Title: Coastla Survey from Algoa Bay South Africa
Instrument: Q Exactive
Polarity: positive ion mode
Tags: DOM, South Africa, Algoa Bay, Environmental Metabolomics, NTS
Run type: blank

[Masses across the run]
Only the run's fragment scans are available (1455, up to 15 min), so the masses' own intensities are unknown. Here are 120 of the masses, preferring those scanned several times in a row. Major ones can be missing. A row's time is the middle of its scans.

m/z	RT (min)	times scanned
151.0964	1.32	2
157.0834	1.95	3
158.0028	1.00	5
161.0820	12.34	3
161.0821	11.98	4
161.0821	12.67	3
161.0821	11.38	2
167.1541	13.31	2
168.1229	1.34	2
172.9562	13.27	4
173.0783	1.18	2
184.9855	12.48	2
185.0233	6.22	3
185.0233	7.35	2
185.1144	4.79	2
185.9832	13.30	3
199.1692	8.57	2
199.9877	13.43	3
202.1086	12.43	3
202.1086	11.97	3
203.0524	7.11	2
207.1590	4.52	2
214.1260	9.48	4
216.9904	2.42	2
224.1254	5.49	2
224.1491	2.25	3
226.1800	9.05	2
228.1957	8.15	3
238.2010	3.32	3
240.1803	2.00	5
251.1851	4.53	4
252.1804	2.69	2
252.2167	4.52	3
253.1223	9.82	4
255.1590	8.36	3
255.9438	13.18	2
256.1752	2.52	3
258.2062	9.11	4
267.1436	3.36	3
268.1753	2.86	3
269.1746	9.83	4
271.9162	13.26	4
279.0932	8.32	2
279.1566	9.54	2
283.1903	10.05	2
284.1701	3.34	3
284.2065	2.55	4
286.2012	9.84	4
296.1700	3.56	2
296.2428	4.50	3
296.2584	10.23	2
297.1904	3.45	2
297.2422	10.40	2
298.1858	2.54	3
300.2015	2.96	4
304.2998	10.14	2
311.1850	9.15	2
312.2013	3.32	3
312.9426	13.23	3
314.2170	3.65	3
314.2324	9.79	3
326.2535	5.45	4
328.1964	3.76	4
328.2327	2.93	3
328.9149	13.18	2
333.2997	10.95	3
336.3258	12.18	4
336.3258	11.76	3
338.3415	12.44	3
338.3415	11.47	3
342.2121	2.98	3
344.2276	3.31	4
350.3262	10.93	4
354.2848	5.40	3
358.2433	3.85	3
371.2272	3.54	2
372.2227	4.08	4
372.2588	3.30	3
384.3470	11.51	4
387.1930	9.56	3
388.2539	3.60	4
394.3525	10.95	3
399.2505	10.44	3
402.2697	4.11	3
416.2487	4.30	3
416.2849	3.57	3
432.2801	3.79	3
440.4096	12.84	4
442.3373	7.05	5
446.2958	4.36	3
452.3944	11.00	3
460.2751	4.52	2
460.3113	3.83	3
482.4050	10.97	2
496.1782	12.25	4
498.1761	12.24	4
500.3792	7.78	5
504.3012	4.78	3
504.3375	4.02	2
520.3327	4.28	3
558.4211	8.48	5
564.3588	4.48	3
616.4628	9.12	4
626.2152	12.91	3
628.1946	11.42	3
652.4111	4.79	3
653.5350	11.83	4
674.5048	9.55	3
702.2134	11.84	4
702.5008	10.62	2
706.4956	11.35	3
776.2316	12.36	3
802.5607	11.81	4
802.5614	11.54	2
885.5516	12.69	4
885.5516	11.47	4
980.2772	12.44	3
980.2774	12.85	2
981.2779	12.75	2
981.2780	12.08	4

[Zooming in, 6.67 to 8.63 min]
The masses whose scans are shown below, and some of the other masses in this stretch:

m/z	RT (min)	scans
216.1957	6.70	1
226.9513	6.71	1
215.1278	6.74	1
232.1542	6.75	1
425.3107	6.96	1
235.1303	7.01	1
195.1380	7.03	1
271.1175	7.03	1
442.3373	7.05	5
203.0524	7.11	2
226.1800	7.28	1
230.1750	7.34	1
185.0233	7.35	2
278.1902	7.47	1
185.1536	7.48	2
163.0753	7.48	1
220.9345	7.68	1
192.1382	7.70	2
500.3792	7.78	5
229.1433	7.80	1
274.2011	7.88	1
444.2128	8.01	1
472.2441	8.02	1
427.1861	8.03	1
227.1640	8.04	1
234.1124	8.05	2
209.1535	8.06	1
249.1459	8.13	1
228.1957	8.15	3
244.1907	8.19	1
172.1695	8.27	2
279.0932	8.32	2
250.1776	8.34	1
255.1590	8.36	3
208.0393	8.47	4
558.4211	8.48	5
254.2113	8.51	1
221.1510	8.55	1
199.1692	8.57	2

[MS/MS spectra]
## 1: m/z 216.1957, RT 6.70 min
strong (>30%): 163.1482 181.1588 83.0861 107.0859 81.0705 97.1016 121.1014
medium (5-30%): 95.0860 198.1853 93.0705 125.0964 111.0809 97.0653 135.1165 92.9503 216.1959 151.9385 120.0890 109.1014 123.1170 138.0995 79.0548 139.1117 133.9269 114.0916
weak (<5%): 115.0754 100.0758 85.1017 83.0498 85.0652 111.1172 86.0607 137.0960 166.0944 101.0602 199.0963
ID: Ion formula C12H26NO2+; adduct and structure open. Confidence 1.00.

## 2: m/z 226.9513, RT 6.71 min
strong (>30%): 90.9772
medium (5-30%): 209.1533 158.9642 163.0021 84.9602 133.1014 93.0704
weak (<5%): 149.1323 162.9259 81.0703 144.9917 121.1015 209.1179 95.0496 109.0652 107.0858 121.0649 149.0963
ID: Likely salt cluster ion. Confidence 0.97.

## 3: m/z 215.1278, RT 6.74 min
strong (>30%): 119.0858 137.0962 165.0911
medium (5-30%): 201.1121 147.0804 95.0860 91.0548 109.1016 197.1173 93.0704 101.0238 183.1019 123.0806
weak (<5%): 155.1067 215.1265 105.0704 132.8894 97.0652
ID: Ion formula C11H19O4+; adduct and structure open. Confidence 1.00.

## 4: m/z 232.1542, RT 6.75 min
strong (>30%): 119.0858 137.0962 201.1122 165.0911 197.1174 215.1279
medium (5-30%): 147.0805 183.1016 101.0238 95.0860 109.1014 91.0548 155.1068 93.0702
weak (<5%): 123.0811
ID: C11H22NO4+; most likely C11H18O4 as [M+NH4]+. No structure assigned. Confidence 0.95.

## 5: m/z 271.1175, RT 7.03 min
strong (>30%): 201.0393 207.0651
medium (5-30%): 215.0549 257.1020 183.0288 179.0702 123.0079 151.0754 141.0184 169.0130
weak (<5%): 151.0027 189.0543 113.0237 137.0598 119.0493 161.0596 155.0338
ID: C13H19O6+; most likely C13H18O6 as [M+H]+. No structure assigned. Confidence 0.96.

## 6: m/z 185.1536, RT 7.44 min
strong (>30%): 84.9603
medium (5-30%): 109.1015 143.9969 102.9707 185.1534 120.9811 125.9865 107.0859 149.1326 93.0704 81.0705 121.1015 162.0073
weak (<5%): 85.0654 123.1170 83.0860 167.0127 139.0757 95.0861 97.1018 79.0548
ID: C11H21O2+; most likely C11H20O2 as [M+H]+. No structure assigned. Some main peaks are unassigned, so the spectrum may be mixed.

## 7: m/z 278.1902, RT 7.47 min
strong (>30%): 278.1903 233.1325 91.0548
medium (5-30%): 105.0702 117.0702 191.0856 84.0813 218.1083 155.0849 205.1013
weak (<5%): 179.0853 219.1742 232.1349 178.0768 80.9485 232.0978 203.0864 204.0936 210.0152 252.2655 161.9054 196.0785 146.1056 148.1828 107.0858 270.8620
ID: Ion formula C20H24N+; adduct and structure open. Confidence 1.00. Likely class: Dibenzocycloheptenes.

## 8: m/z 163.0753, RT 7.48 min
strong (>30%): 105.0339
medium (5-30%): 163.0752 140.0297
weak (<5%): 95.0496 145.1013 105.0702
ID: Ion formula C10H11O2+; adduct and structure open. Confidence 1.00.

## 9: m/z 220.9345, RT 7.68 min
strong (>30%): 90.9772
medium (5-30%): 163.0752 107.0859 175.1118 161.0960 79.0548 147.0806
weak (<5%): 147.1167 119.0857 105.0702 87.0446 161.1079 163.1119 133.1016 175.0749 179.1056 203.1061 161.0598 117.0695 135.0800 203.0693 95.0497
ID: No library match. No confident formula.

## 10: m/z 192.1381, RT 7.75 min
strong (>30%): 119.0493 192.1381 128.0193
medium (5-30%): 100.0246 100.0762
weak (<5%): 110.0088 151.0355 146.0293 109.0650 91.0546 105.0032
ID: Ion formula C12H18NO+; adduct and structure open. Confidence 1.00. Likely class: Benzene and substituted derivatives.

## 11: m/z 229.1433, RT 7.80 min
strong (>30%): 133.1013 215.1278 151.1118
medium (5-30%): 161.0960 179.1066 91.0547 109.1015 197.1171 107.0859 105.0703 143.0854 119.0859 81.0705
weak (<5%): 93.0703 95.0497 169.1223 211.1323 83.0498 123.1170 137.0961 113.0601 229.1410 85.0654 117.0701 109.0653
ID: C12H21O4+; most likely C12H20O4 as [M+H]+. No structure assigned. Confidence 0.99.

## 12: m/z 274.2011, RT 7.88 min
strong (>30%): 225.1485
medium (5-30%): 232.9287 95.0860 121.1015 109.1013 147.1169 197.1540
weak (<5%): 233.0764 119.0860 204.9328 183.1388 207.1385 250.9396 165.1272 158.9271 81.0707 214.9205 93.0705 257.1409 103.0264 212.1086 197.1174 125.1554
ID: C14H28NO4+; most likely C14H24O4 as [M+NH4]+. No structure assigned. Confidence 0.93.

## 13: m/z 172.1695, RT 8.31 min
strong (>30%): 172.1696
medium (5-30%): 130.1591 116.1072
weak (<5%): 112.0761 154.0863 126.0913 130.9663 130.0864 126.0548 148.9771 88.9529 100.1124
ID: C10H22NO+; most likely C10H21NO as [M+H]+. No structure assigned. Confidence 0.97. Likely class: Carboxylic acids and derivatives.
Ranked candidates for C10H21NO [M+H]+: N,N-Dibutylacetamide, CCCCN(CCCC)C(C)=O, p=0.17 | something else, p=0.83

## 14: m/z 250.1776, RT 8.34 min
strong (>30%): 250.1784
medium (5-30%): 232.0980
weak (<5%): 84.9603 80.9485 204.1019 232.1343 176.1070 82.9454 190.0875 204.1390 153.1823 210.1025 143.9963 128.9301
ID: Ion formula C13H25NNaO2+; adduct and structure open. Another ion of the same compound would help confirm this.

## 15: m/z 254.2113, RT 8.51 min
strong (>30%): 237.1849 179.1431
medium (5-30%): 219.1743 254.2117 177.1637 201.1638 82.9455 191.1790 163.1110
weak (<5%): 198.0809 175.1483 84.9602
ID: C15H28NO2+; most likely C15H24O2 as [M+NH4]+. No structure assigned. Confidence 0.89.

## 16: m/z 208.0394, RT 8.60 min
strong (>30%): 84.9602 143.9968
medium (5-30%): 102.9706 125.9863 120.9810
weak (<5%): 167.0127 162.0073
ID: Probably not a sample metabolite as such: calcium adduct ion, CaC7H10N3O2+. Confidence 0.80.

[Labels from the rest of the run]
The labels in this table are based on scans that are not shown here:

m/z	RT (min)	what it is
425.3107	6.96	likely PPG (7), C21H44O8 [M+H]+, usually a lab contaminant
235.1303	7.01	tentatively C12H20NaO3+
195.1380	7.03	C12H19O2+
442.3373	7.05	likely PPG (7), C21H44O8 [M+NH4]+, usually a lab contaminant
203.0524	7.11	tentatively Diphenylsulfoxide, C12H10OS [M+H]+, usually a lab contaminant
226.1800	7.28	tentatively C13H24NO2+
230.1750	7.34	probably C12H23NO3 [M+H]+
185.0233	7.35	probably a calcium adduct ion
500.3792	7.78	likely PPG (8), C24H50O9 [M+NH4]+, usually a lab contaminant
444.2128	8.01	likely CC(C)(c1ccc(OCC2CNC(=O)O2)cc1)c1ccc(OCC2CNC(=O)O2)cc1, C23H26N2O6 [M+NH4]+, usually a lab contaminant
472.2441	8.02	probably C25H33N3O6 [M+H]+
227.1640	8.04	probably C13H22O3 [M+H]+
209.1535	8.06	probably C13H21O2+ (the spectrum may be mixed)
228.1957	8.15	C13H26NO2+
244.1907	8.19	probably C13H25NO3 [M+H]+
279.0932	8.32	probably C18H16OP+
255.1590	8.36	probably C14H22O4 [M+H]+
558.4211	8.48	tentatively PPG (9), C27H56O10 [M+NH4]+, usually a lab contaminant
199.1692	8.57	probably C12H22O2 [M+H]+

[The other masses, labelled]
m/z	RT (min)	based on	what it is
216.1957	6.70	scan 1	C12H26NO2+
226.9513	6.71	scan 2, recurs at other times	probably a salt cluster ion (perhaps background, or a peak's tail)
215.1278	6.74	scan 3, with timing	probably [M+H]+ of the molecule that gives 232.1542 (C11H18O4)
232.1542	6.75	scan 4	probably C11H18O4 [M+NH4]+
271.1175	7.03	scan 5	probably C13H18O6 [M+H]+
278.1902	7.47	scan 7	C20H24N+
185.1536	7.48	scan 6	probably C11H20O2 [M+H]+ (the spectrum may be mixed)
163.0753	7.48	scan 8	C10H11O2+
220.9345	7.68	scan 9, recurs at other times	unlabelled (perhaps background, or a peak's tail)
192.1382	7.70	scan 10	C12H18NO+
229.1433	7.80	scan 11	probably C12H20O4 [M+H]+
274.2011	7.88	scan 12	probably C14H24O4 [M+NH4]+
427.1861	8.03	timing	probably [M+H]+ of the molecule that gives 444.2128 (C23H26N2O6), usually a lab contaminant
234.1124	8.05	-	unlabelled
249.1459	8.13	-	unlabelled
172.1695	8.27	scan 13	probably C10H21NO [M+H]+
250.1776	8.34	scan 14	probably C13H25NNaO2+
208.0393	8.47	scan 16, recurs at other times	probably a calcium adduct ion (perhaps background, or a peak's tail)
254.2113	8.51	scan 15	probably C15H24O2 [M+NH4]+
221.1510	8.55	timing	probably [M+Na]+ of the molecule that gives 199.1692 (C12H22O2)

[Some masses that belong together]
- At 6.75 min, 2 masses probably come from one molecule, C11H18O4: 232.1542 [M+NH4]+ and 215.1278 [M+H]+.
- At 8.01 min, 2 masses probably come from one molecule, likely CC(C)(c1ccc(OCC2CNC(=O)O2)cc1)c1ccc(OCC2CNC(=O)O2)cc1 (C23H26N2O6), usually a lab contaminant: 444.2128 [M+NH4]+ and 427.1861 [M+H]+.
- At 8.57 min, 2 masses probably come from one molecule, C12H22O2: 199.1692 [M+H]+ and 221.1510 [M+Na]+.